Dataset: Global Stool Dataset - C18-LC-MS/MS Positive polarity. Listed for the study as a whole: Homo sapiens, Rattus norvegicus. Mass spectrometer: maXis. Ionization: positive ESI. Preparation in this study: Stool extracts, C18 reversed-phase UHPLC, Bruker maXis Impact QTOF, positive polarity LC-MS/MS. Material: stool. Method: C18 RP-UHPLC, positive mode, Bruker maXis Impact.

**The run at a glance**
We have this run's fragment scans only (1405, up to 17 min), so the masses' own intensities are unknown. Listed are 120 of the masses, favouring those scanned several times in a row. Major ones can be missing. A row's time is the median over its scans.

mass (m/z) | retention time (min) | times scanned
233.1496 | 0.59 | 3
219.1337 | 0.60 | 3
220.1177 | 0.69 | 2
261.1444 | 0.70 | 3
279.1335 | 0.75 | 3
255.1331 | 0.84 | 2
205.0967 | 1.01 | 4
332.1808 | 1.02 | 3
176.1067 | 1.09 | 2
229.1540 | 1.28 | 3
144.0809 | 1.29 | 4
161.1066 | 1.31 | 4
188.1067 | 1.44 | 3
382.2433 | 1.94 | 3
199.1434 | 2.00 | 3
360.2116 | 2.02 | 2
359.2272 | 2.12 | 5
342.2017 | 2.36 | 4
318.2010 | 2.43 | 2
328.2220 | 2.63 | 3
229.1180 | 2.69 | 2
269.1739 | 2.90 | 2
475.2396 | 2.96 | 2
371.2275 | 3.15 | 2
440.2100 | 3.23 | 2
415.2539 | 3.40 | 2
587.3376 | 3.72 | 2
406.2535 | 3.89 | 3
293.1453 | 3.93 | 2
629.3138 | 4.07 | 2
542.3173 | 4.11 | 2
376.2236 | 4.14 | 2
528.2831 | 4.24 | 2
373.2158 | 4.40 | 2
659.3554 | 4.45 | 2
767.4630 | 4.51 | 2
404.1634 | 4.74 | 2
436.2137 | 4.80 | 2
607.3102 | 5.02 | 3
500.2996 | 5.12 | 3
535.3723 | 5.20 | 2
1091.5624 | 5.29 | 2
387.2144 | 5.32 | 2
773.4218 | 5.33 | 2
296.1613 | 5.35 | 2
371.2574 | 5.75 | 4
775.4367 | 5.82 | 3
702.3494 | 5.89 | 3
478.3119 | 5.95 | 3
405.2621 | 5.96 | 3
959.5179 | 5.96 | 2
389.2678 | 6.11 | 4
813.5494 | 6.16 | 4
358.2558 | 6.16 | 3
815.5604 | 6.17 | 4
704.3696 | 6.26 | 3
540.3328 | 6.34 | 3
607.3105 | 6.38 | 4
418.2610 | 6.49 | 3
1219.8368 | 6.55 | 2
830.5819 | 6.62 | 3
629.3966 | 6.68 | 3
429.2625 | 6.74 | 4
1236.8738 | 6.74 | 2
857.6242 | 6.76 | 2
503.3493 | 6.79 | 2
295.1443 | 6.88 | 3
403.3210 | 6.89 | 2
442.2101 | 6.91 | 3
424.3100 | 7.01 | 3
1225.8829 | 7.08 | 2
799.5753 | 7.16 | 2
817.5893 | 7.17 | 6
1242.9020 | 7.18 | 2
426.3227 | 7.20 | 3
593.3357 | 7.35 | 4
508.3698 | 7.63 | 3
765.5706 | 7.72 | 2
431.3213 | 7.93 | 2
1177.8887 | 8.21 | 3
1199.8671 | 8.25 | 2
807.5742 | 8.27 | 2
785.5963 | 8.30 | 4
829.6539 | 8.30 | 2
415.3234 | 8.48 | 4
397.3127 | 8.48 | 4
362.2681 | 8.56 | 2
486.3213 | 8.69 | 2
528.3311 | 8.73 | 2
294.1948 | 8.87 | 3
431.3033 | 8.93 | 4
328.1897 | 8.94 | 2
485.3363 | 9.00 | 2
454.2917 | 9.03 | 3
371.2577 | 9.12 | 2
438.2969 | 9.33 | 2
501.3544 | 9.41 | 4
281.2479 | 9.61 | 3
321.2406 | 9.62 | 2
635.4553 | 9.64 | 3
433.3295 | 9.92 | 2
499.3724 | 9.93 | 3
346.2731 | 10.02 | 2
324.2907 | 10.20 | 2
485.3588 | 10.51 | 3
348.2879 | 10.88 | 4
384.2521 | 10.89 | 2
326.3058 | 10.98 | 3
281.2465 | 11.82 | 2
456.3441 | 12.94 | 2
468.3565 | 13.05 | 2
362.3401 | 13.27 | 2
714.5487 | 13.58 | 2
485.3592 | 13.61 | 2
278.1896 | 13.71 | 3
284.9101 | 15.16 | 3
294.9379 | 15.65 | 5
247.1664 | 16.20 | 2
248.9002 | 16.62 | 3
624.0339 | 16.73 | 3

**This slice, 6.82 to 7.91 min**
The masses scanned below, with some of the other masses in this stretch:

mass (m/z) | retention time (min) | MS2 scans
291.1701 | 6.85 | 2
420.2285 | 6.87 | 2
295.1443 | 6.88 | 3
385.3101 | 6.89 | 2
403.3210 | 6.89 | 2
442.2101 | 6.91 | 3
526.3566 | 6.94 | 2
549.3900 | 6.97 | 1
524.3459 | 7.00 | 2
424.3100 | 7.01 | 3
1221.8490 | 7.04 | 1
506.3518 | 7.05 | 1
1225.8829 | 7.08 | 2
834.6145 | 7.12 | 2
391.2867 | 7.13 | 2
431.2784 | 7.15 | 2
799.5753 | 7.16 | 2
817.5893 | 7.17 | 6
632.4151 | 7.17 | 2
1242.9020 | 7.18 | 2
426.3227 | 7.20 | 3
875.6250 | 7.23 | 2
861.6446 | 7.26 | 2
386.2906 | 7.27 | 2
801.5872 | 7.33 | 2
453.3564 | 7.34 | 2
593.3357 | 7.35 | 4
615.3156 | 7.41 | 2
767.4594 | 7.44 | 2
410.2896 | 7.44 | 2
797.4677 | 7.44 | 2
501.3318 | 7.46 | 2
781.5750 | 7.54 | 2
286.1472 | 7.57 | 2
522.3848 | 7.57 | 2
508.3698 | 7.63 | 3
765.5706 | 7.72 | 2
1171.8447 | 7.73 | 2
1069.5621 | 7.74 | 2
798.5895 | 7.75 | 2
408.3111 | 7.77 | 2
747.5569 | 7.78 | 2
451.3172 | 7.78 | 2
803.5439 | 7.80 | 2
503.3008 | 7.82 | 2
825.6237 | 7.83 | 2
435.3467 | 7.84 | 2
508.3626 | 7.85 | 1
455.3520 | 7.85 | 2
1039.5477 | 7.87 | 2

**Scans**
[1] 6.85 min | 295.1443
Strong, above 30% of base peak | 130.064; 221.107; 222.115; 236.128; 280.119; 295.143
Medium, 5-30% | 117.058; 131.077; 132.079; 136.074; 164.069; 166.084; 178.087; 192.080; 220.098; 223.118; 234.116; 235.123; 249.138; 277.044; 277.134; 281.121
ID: Ion formula C18H19N2O2+; adduct and structure open.
Assigned peaks:
  295.143 C18H19N2O2+ precursor
  277.134 C18H17N2O+ (loss of H2O)
  249.138 C17H17N2+ (loss of CH2O2)
  235.123 C16H15N2+ (loss of C2H4O2)
  221.107 C15H13N2+ (loss of C3H6O2)
  192.080 C14H10N+
  178.087 C10H12NO2+
  166.084 C9H12NO2+
  164.069 C9H10NO2+
  136.074 C8H10NO+
  132.079 C9H10N+
  130.064 C9H8N+

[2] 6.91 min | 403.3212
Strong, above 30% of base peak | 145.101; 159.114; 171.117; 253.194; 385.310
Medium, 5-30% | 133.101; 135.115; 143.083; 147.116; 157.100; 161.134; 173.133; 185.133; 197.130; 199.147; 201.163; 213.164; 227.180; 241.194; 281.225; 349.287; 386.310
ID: C26H43O3+; most likely C26H46O5 as [M+H-2H2O]+. No structure assigned. Class: Steroids and steroid derivatives.
Possible structures for C26H46O5 [M+H-2H2O]+ (probability):
  CC(CCC(O)CCO)C1CCC2C3C(O)CC4CC(O)CCC4(C)C3CC(O)C12C, p=12%
  CC(O)C(O)CCC(C)C1CCC2C3C(O)CC4CC(O)CCC4(C)C3CC(O)C12C, p=6%
  CC(CCCC(O)CO)C1CCC2C3C(O)CC4CC(O)CCC4(C)C3CC(O)C12C (in silico), p=5%
  something else, p=77%
Assigned peaks:
  385.310 C26H41O2+ (loss of H2O)
  349.287 C26H37+ (loss of 3 H2O)
  241.194 C18H25+
  227.180 C17H23+
  213.164 C16H21+
  201.163 C15H21+
  199.147 C15H19+
  197.130 C15H17+
  185.133 C14H17+
  173.133 C13H17+
  171.117 C13H15+
  157.100 C12H13+
  147.116 C11H15+
  145.101 C11H13+
  143.083 C11H11+
  135.115 C10H15+
  133.101 C10H13+

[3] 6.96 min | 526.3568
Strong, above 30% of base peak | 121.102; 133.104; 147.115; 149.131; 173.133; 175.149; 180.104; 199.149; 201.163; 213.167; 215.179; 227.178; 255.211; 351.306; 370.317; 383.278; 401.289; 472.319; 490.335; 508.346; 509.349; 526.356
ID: C29H52NO5S+; most likely C29H51NO5S as [M+H]+. No structure assigned. Class: Steroids and steroid derivatives.
Assigned peaks:
  526.356 C29H52NO5S+ precursor
  508.346 C29H50NO4S+ (loss of H2O)
  490.335 C29H48NO3S+ (loss of 2 H2O)
  472.319 C29H46NO2S+ (loss of 3 H2O)
  401.289 C26H41OS+
  370.317 C22H44NOS+
  227.178 C17H23+
  215.179 C16H23+
  213.167 C13H25S+
  201.163 C15H21+
  180.104 C7H18NO2S+
  175.149 C13H19+
  149.131 C11H17+
  147.115 C11H15+
  133.104 C7H17S+
  121.102 C9H13+

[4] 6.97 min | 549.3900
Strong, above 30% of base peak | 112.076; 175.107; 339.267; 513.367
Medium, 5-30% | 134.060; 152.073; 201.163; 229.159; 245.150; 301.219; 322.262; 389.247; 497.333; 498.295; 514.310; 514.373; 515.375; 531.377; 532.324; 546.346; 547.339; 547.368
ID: C31H53N2O6+; most likely C31H52N2O6 as [M+H]+. No structure assigned. Class: Steroids and steroid derivatives.
Possible structures for C31H52N2O6 [M+H]+ (probability):
  CC(=O)NC(CCCNC(=O)CCC(C)C1CCC2C3CCC4CC(O)CCC4(C)C3CC(O)C12C)C(=O)O, p=30%
  CC(=O)NC(CCCNC(=O)CCC(C)C1CCC2C3C(O)CC4CC(O)CCC4(C)C3CCC12C)C(=O)O, p=21%
  CC(=O)NC(CCCNC(=O)CCC(C)C1CCC2C3CC(O)C4CC(O)CCC4(C)C3CCC12C)C(=O)O, p=10%
  CC(CCC(=O)NC(CCCCNC=O)C(=O)O)C1CCC2C3CCC4CC(O)CCC4(C)C3CC(O)C12C (in silico), p=3%
  something else, p=36%
Assigned peaks:
  531.377 C31H51N2O5+ (loss of H2O)
  513.367 C31H49N2O4+ (loss of 2 H2O)
  497.333 C30H45N2O4+
  339.267 C24H35O+
  301.219 C20H29O2+
  229.159 C16H21O+
  201.163 C15H21+
  175.107 C7H15N2O3+
  134.060 C8H8NO+
  112.076 C6H10NO+

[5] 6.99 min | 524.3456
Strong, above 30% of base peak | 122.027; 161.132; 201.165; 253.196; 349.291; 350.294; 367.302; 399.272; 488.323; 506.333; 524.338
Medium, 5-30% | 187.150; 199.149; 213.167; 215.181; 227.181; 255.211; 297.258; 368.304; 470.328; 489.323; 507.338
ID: C29H50NO5S+; most likely C29H49NO5S as [M+H]+. No structure assigned.
Assigned peaks:
  524.338 C29H50NO5S+ precursor
  506.333 C29H48NO4S+ (loss of H2O)
  488.323 C29H46NO3S+ (loss of 2 H2O)
  399.272 C26H39OS+
  213.167 C13H25S+
  161.132 C12H17+
  122.027 C3H8NO2S+

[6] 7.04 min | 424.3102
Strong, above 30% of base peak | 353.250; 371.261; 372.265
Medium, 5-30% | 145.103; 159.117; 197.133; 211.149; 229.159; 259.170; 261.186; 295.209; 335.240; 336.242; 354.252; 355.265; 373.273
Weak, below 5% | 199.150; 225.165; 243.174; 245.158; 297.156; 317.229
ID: Ion formula C24H42NO5+; adduct and structure open. Class: Steroids and steroid derivatives.
Assigned peaks:
  353.250 C24H33O2+
  317.229 C17H33O5+
  261.186 C17H25O2+
  229.159 C16H21O+
  225.165 C17H21+
  211.149 C16H19+
  197.133 C15H17+
  159.117 C12H15+

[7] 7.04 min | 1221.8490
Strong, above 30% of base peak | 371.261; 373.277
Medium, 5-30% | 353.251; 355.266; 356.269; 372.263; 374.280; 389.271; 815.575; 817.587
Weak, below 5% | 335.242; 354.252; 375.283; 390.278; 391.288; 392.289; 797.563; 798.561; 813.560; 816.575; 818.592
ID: Ion formula probably C61H113N12O13+.
Possible structures for C61H109N11O13 [M+NH4]+ (probability):
  CC=CCC(C)C(O)C1C(=O)NC(CC)C(=O)N(C)CC(=O)N(C)C(CC(C)C)C(=O)NC(C(C)O)C(=O)N(C)C(CC(C)C)C(=O)NC(C)C(=O)NC(C)C(=O)N(C)C(CC(C)C)C(=O)N(C)C(CC(C)C)C(=O)N(C)C(C(C)C)C(=O)N1C, p=14%
  CC=CCC(C)C(O)C1C(=O)NC(C)C(=O)N(C)CC(=O)N(C)C(CC(C)CO)C(=O)NC(C(C)C)C(=O)N(C)C(CC(C)C)C(=O)NC(C)C(=O)NC(C)C(=O)N(C)C(CC(C)C)C(=O)N(C)C(CC(C)C)C(=O)N(C)C(C(C)C)C(=O)N1C, p=8%
  CC=CCC(C)C(O)C1C(=O)NC(C(C)O)C(=O)N(C)CC(=O)N(C)C(CC(C)C)C(=O)NC(C(C)C)C(=O)N(C)C(CC(C)C)C(=O)NC(C)C(=O)NC(C)C(=O)N(C)C(CC(C)C)C(=O)N(C)C(CC(C)C)C(=O)NC(C(C)C)C(=O)N1C, p=6%
  CC=CCC(C)C(O)C1C(=O)NC(CC)C(=O)N(C)CC(=O)N(C)C(CC(C)C)C(=O)NC(C(C)C)C(=O)N(C)C(CC(C)C)C(=O)NC(C)C(=O)NC(C)C(=O)N(C)C(CC(C)C)C(=O)N(C)C(CC(C)C)C(=O)N(C)C(C(C)O)C(=O)N1C, p=6%
  CC=CCC(C)C(O)C1C(=O)NC(CC)C(=O)N(C)CC(=O)N(C)C(CC(C)C)C(=O)NC(C(C)C)C(=O)N(C)C(CC(C)C)C(=O)NC(C)C(=O)NC(C)C(=O)NC(CC(C)(C)O)C(=O)N(C)C(CC(C)C)C(=O)N(C)C(C(C)C)C(=O)N1C, p=4%
  something else, p=62%

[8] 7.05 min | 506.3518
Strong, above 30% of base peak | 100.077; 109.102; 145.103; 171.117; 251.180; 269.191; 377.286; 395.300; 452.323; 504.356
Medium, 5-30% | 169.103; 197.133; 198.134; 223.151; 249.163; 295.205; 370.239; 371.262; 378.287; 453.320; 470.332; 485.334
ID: Ion formula probably C29H48NO6+. A better scan would help confirm this.
Possible structures for C29H47NO6 [M+H]+ (probability):
  CC(CCC(=O)N1CC(O)CC1C(=O)O)C1CCC2C3C(O)CC4CC(O)CCC4(C)C3CCC12C, p=12%
  something else, p=88%
Assigned peaks:
  453.320 C26H45O6+ (loss of C3H3N)
  269.191 C19H25O+
  251.180 C19H23+
  249.163 C19H21+
  223.151 C10H23O5+
  197.133 C15H17+
  171.117 C13H15+
  109.102 C8H13+
  100.077 C5H10NO+

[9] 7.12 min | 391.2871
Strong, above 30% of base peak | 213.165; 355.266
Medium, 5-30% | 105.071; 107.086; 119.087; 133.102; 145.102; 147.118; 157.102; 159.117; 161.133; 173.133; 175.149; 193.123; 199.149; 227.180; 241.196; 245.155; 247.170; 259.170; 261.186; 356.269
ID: C24H39O4+; most likely C24H40O5 as [M+H-H2O]+. No structure assigned. Class: Steroids and steroid derivatives.
Possible structures (probability):
  3alpha,12alpha-Dihydroxy-5beta-chol-8-en-24-oic Acid, CC(CCC(=O)O)C1CCC2C3=C(CC(O)C21C)C1(C)CCC(O)CC1CC3 as [M+H]+, p=16%
  cholic acid, CC(CCC(=O)O)C1CCC2C3C(O)CC4CC(O)CCC4(C)C3CC(O)C12C as [M+H-H2O]+, p=10%
  avicholic acid, CC(CCC(=O)O)C1C(O)CC2C3C(O)CC4CC(O)CCC4(C)C3CCC21C as [M+H-H2O]+, p=3%
  something else, p=71%
Assigned peaks:
  355.266 C24H35O2+ (loss of 2 H2O)
  261.186 C17H25O2+
  259.170 C17H23O2+
  247.170 C16H23O2+
  245.155 C16H21O2+
  241.196 C18H25+
  227.180 C17H23+
  213.165 C16H21+
  199.149 C15H19+
  193.123 C12H17O2+
  175.149 C13H19+
  173.133 C13H17+
  161.133 C12H17+
  159.117 C12H15+
  157.102 C12H13+
  147.118 C11H15+
  145.102 C11H13+
  133.102 C10H13+
  119.087 C9H11+
  107.086 C8H11+
  105.071 C8H9+

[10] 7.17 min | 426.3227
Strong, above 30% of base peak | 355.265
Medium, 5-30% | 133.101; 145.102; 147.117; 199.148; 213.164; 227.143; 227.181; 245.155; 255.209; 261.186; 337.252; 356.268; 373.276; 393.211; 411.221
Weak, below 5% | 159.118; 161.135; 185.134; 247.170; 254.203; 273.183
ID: Elutes with scan 9, and the two masses fit one molecule, C24H40O5, as [M+H-H2O]+ there and [M+NH4]+ here. [M+NH4]+ of C24H40O5: cholic acid, CC(CCC(=O)O)C1CCC2C3C(O)CC4CC(O)CCC4(C)C3CC(O)C12C, or an isomer much like it.
Possible structures for C24H40O5 [M+NH4]+ (probability):
  cholic acid, CC(CCC(=O)O)C1CCC2C3C(O)CC4CC(O)CCC4(C)C3CC(O)C12C, p=28%
  CC(CCC(=O)O)C1C(O)CC2C3C(O)CC4CCCCC4(C)C3CC(O)C21C, p=7%
  CC(CCC(=O)O)C1CC(O)C2C3CCC4CC(O)CCC4(C)C3C(O)CC12C, p=7%
  1,3,12-Trihydroxycholan-24-oic acid, CC(CCC(=O)O)C1CCC2C3CCC4CC(O)CC(O)C4(C)C3CC(O)C12C, p=6%
  avicholic acid, CC(CCC(=O)O)C1C(O)CC2C3C(O)CC4CC(O)CCC4(C)C3CCC21C, p=6%
  something else, p=46%
Assigned peaks:
  373.276 C24H37O3+ (loss of 2 H2O + NH3)
  355.265 C24H35O2+
  337.252 C24H33O+
  227.181 C17H23+
  227.143 C16H19O+
  213.164 C16H21+
  199.148 C15H19+
  185.134 C14H17+
  159.118 C12H15+
  147.117 C11H15+
  145.102 C11H13+
  133.101 C10H13+

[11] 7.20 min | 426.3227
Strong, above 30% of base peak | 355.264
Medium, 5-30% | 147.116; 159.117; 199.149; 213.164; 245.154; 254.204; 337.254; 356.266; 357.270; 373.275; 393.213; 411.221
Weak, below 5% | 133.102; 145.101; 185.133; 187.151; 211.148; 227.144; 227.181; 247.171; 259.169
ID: Appears at about the same time as scan 9, and the two masses fit one molecule, C24H40O5, as [M+H-H2O]+ there and [M+NH4]+ here. [M+NH4]+ of C24H40O5: cholic acid, CC(CCC(=O)O)C1CCC2C3C(O)CC4CC(O)CCC4(C)C3CC(O)C12C, or an isomer much like it. Class: Steroids and steroid derivatives.
Possible structures for C24H40O5 [M+NH4]+ (probability):
  cholic acid, CC(CCC(=O)O)C1CCC2C3C(O)CC4CC(O)CCC4(C)C3CC(O)C12C, p=28%
  CC(CCC(=O)O)C1C(O)CC2C3C(O)CC4CCCCC4(C)C3CC(O)C21C, p=7%
  CC(CCC(=O)O)C1CC(O)C2C3CCC4CC(O)CCC4(C)C3C(O)CC12C, p=7%
  1,3,12-Trihydroxycholan-24-oic acid, CC(CCC(=O)O)C1CCC2C3CCC4CC(O)CC(O)C4(C)C3CC(O)C12C, p=6%
  avicholic acid, CC(CCC(=O)O)C1C(O)CC2C3C(O)CC4CC(O)CCC4(C)C3CCC21C, p=6%
  something else, p=46%
Assigned peaks:
  373.275 C24H37O3+ (loss of 2 H2O + NH3)
  355.264 C24H35O2+
  337.254 C24H33O+
  227.181 C17H23+
  227.144 C16H19O+
  213.164 C16H21+
  211.148 C16H19+
  199.149 C15H19+
  185.133 C14H17+
  159.117 C12H15+
  147.116 C11H15+
  145.101 C11H13+
  133.102 C10H13+

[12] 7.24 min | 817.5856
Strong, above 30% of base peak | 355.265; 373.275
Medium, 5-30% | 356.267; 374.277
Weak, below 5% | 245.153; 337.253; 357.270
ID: Elutes with scan 10, and the two masses fit one molecule, C24H40O5, as [M+NH4]+ there and [2M+H]+ here. That would make the ion C48H81O10+.
Assigned peaks:
  373.275 C24H37O3+
  355.265 C24H35O2+
  337.253 C24H33O+

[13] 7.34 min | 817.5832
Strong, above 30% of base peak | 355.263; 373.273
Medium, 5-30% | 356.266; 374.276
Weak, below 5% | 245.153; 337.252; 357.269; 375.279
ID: Appears at about the same time as scan 10, and together they fit one molecule, C24H40O5, as [M+NH4]+ there and [2M+H]+ here. That would make the ion C48H81O10+.
Assigned peaks:
  373.273 C24H37O3+
  355.263 C24H35O2+
  337.252 C24H33O+

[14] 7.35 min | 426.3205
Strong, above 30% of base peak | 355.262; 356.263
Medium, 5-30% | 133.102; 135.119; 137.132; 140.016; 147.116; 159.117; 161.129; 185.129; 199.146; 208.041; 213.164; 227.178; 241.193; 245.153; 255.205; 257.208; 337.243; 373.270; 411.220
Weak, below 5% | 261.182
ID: This mass peaks at the same time as that of scan 9, and the two masses fit one molecule, C24H40O5, as [M+H-H2O]+ there and [M+NH4]+ here. [M+NH4]+ of C24H40O5: cholic acid, CC(CCC(=O)O)C1CCC2C3C(O)CC4CC(O)CCC4(C)C3CC(O)C12C, or an isomer much like it.
Possible structures for C24H40O5 [M+NH4]+ (probability):
  cholic acid, CC(CCC(=O)O)C1CCC2C3C(O)CC4CC(O)CCC4(C)C3CC(O)C12C, p=41%
  CC(CCC(=O)O)C1C(O)CC2C3C(O)CC4CCCCC4(C)C3CC(O)C21C, p=6%
  CC(CCC(=O)O)C1CC(O)C2C3CCC4CC(O)CCC4(C)C3C(O)CC12C, p=6%
  avicholic acid, CC(CCC(=O)O)C1C(O)CC2C3C(O)CC4CC(O)CCC4(C)C3CCC21C, p=5%
  CC(CCC(=O)O)C1CCC2C3C(O)CC4CC(O)CCC4(C)C3C(O)CC12C, p=3%
  something else, p=39%
Assigned peaks:
  373.270 C24H37O3+ (loss of 2 H2O + NH3)
  355.262 C24H35O2+
  257.208 C15H29O3+
  227.178 C17H23+
  213.164 C16H21+
  199.146 C15H19+
  159.117 C12H15+
  147.116 C11H15+
  137.132 C10H17+
  133.102 C10H13+

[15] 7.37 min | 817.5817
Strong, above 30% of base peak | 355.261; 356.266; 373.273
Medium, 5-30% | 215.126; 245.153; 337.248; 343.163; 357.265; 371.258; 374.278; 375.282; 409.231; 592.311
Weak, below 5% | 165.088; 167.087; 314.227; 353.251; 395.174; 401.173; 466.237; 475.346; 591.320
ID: This mass peaks at the same time as that of scan 10, and together they fit one molecule, C24H40O5, as [M+NH4]+ there and [2M+H]+ here. That would make the ion C48H81O10+.
Assigned peaks:
  591.320 C32H47O10+
  475.346 C29H47O5+
  409.231 C26H33O4+
  401.173 C26H25O4+
  373.273 C24H37O3+
  371.258 C24H35O3+
  355.261 C24H35O2+
  353.251 C17H37O7+
  343.163 C13H27O10+
  337.248 C24H33O+
  245.153 C16H21O2+
  215.126 C11H19O4+
  167.087 C13H11+

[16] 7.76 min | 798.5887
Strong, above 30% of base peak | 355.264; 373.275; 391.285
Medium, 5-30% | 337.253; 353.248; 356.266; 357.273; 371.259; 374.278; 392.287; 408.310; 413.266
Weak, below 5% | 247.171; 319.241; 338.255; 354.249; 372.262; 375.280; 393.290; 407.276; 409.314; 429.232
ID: Ion formula C48H80NO8+; adduct and structure open. Another ion of the same compound would help confirm this.
Assigned peaks:
  413.266 C26H37O4+
  408.310 C24H42NO4+
  391.285 C24H39O4+
  371.259 C24H35O3+
  355.264 C24H35O2+
  353.248 C24H33O2+
  337.253 C24H33O+

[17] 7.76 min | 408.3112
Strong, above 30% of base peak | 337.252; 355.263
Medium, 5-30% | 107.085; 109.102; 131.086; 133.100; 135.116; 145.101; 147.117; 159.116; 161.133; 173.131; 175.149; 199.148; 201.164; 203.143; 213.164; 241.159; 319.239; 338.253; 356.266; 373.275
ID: Tentatively 7alpha-hydroxy-3-oxo-5beta-cholan-24-oate, CC(CCC(=O)O)C1CCC2C3C(O)CC4CC(=O)CCC4(C)C3CCC12C or a related isomer (C24H38O4, [M+NH4]+).
Possible structures for C24H38O4 [M+NH4]+ (probability):
  7alpha-hydroxy-3-oxo-5beta-cholan-24-oate, CC(CCC(=O)O)C1CCC2C3C(O)CC4CC(=O)CCC4(C)C3CCC12C, p=20%
  12alpha-hydroxy-3-oxo-5beta-cholan-24-oate, CC(CCC(=O)O)C1CCC2C3CCC4CC(=O)CCC4(C)C3CC(O)C12C, p=20%
  3beta-Hydroxy-11-oxo-5beta-cholan-24-oic Acid, CC(CCC(=O)O)C1CCC2C3CCC4CC(O)CCC4(C)C3C(=O)CC12C, p=6%
  CC(CCC(=O)O)C1CCC2C3CC(=O)C4CC(O)CCC4(C)C3CCC12C, p=5%
  something else, p=49%
Assigned peaks:
  373.275 C24H37O3+ (loss of H2O + NH3)
  355.263 C24H35O2+ (loss of 2 H2O + NH3)
  337.252 C24H33O+
  319.239 C24H31+
  213.164 C16H21+
  203.143 C14H19O+
  201.164 C15H21+
  199.148 C15H19+
  175.149 C13H19+
  173.131 C13H17+
  161.133 C12H17+
  159.116 C12H15+
  147.117 C11H15+
  145.101 C11H13+
  135.116 C10H15+
  133.100 C10H13+
  131.086 C10H11+
  109.102 C8H13+
  107.085 C8H11+

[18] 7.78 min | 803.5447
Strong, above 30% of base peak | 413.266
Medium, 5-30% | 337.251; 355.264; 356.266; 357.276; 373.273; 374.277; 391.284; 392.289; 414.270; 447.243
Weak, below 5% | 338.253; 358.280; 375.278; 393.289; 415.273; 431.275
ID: Appears at about the same time as scan 17, and the two masses fit one molecule, C24H38O4, as [M+NH4]+ there and [2M+Na]+ here. That would make the ion C48H76NaO8+.
Assigned peaks:
  355.264 C24H35O2+

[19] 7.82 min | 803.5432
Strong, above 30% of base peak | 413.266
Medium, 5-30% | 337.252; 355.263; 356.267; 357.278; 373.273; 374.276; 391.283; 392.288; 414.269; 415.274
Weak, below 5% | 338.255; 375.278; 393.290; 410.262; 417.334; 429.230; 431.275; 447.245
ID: Appears at about the same time as scan 17, and the two masses fit one molecule, C24H38O4, as [M+NH4]+ there and [2M+Na]+ here. That would make the ion C48H76NaO8+.
Assigned peaks:
  447.245 C27H36NaO4+

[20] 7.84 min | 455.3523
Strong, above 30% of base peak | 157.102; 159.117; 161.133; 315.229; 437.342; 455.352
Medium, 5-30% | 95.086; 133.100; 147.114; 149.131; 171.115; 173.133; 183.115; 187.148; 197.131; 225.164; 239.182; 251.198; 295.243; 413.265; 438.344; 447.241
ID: Ion formula C30H47O3+; adduct and structure open.
Assigned peaks:
  455.352 C30H47O3+ precursor
  437.342 C30H45O2+ (loss of H2O)
  315.229 C21H31O2+
  295.243 C22H31+
  251.198 C16H27O2+
  225.164 C17H21+
  197.131 C15H17+
  187.148 C14H19+
  183.115 C14H15+
  173.133 C13H17+
  171.115 C13H15+
  161.133 C12H17+
  159.117 C12H15+
  157.102 C12H13+
  149.131 C11H17+
  133.100 C10H13+
  95.086 C7H11+

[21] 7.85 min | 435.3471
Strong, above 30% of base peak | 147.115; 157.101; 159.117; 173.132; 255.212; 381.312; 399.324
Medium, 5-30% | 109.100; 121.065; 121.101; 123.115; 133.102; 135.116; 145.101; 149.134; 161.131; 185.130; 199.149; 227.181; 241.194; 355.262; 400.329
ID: [M+H-H2O]+ of C27H48O5; probably Latimerol, CC(CCCC(CO)CO)C1CCC2C3C(O)CC4CC(O)CCC4(C)C3CC(O)C12C or a near isomer.
Assigned peaks:
  399.324 C27H43O2+ (loss of 2 H2O)
  381.312 C27H41O+ (loss of 3 H2O)
  355.262 C24H35O2+
  227.181 C17H23+
  199.149 C15H19+
  185.130 C14H17+
  173.132 C13H17+
  161.131 C12H17+
  159.117 C12H15+
  157.101 C12H13+
  149.134 C11H17+
  147.115 C11H15+
  145.101 C11H13+
  135.116 C10H15+
  133.102 C10H13+
  123.115 C9H15+
  121.101 C9H13+
  121.065 C8H9O+
  109.100 C8H13+

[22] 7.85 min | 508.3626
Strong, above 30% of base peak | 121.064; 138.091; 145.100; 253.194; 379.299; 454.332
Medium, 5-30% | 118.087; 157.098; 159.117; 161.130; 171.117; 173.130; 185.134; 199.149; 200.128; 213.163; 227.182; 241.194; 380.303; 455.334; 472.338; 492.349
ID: C29H50NO6+; most likely C29H49NO6 as [M+H]+. No structure assigned.
Possible structures for C29H49NO6 [M+H]+ (probability):
  CC(CCCC(C)C1CCC2C3C(O)CC4CC(O)CCC4(C)C3CC(O)C12C)C(=O)NCC(=O)O (in silico), p=16%
  something else, p=84%
Assigned peaks:
  472.338 C29H46NO4+ (loss of 2 H2O)
  454.332 C29H44NO3+ (loss of 3 H2O)
  379.299 C27H39O+
  253.194 C19H25+
  241.194 C18H25+
  213.163 C16H21+
  200.128 C10H18NO3+
  199.149 C15H19+
  185.134 C14H17+
  173.130 C13H17+
  171.117 C13H15+
  161.130 C12H17+
  159.117 C12H15+
  145.100 C11H13+
  138.091 C8H12NO+
  121.064 C8H9O+
  118.087 C5H12NO2+

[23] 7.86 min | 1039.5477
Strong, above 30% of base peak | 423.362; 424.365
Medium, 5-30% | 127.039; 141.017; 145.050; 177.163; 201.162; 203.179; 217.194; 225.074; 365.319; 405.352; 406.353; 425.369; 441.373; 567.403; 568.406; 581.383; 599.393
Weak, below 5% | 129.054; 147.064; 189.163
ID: [M+H]+ of C53H82O20; probably 3-Rha(1-2)Ara(1-2)GluA-22-DDMP Soyasaponenol B (NMR), CC1=C(O)C(=O)CC(OC2CC(C)(C)CC3C4=CCC5C6(C)CCC(OC7OC(C(=O)O)C(O)C(O)C7OC7OCC(O)C(O)C7OC7OC(C)C(O)C(O)C7O)C(C)(CO)C6CCC5(C)C4(C)CCC23C)O1 or a near isomer.
Assigned peaks:
  441.373 C30H49O2+
  423.362 C30H47O+
  365.319 C27H41+
  225.074 C11H13O5+
  217.194 C16H25+
  203.179 C15H23+
  201.162 C15H21+
  189.163 C14H21+
  177.163 C13H21+
  147.064 C6H11O4+
  145.050 C6H9O4+
  141.017 C6H5O4+
  129.054 C6H9O3+
  127.039 C6H7O3+

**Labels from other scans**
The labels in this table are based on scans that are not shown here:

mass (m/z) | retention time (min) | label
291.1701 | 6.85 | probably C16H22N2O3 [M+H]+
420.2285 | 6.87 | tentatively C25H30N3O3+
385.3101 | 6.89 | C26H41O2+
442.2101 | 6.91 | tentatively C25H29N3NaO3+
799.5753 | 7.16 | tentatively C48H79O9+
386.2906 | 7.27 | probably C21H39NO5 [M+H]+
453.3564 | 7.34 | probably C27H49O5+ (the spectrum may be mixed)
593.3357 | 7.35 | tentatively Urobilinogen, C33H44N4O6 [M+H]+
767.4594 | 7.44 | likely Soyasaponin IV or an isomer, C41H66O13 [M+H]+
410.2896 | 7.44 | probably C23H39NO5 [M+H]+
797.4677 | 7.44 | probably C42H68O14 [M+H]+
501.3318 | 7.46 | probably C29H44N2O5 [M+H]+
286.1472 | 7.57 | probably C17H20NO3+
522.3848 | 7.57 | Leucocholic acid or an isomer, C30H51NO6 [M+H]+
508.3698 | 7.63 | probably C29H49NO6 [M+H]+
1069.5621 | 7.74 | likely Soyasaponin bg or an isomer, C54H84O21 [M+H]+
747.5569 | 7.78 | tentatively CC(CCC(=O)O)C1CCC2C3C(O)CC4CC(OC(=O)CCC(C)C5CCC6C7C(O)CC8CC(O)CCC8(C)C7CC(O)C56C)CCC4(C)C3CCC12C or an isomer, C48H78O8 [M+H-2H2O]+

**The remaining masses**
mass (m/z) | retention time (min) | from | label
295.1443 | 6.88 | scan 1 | C18H19N2O2+
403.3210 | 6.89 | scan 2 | probably C26H46O5 [M+H-2H2O]+
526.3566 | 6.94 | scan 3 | probably C29H51NO5S [M+H]+
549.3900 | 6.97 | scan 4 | probably C31H52N2O6 [M+H]+
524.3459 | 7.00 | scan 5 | probably C29H49NO5S [M+H]+
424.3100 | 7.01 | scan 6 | C24H42NO5+
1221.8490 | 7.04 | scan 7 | tentatively C61H113N12O13+
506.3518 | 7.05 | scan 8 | tentatively C29H48NO6+
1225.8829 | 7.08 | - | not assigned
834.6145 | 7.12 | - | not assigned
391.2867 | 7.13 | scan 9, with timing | probably [M+H-H2O]+ of the molecule that gives 426.3227 (cholic acid or an isomer)
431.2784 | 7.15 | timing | probably [M+Na]+ of the molecule that gives 426.3227 (cholic acid or an isomer)
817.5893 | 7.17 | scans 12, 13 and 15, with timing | probably [2M+H]+ of the molecule that gives 426.3227 (cholic acid or an isomer)
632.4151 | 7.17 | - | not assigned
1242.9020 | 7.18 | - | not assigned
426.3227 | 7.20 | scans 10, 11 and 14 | cholic acid or an isomer, C24H40O5 [M+NH4]+
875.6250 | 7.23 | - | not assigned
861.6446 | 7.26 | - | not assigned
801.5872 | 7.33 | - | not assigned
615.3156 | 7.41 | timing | probably [M+Na]+ of the molecule that gives 593.3357 (tentatively Urobilinogen)
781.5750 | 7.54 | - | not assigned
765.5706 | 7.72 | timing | probably [M+H-H2O]+ of the molecule that gives 747.5569 (C48H78O8)
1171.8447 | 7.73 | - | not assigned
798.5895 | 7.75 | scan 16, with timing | probably [2M+NH4]+ of the molecule that gives 408.3111 (tentatively 7alpha-hydroxy-3-oxo-5beta-cholan-24-oate or an isomer)
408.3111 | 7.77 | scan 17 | tentatively 7alpha-hydroxy-3-oxo-5beta-cholan-24-oate or an isomer, C24H38O4 [M+NH4]+
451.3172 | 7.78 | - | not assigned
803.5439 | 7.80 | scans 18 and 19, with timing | probably [2M+Na]+ of the molecule that gives 408.3111 (tentatively 7alpha-hydroxy-3-oxo-5beta-cholan-24-oate or an isomer)
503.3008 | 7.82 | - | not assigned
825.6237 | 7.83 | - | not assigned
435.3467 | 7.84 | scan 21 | likely Latimerol or an isomer, C27H48O5 [M+H-H2O]+
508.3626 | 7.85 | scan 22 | probably C29H49NO6 [M+H]+
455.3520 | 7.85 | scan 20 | C30H47O3+
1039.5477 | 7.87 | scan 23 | likely 3-Rha(1-2)Ara(1-2)GluA-22-DDMP Soyasaponenol B (NMR) or an isomer, C53H82O20 [M+H]+

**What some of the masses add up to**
- At 7.20 min, 4 masses probably come from one molecule, cholic acid or an isomer (C24H40O5): 426.3227 [M+NH4]+, 431.2784 [M+Na]+, 391.2867 [M+H-H2O]+ and 817.5893 [2M+H]+.
- At 7.35 min, 2 masses probably come from one molecule, tentatively Urobilinogen (C33H44N4O6): 593.3357 [M+H]+ and 615.3156 [M+Na]+.
- At 7.77 min, 3 masses probably come from one molecule, tentatively 7alpha-hydroxy-3-oxo-5beta-cholan-24-oate or an isomer (C24H38O4): 408.3111 [M+NH4]+, 803.5439 [2M+Na]+ and 798.5895 [2M+NH4]+.
- At 7.78 min, 2 masses probably come from one molecule, tentatively CC(CCC(=O)O)C1CCC2C3C(O)CC4CC(OC(=O)CCC(C)C5CCC6C7C(O)CC8CC(O)CCC8(C)C7CC(O)C56C)CCC4(C)C3CCC12C or an isomer (C48H78O8): 747.5569 [M+H-2H2O]+ and 765.5706 [M+H-H2O]+.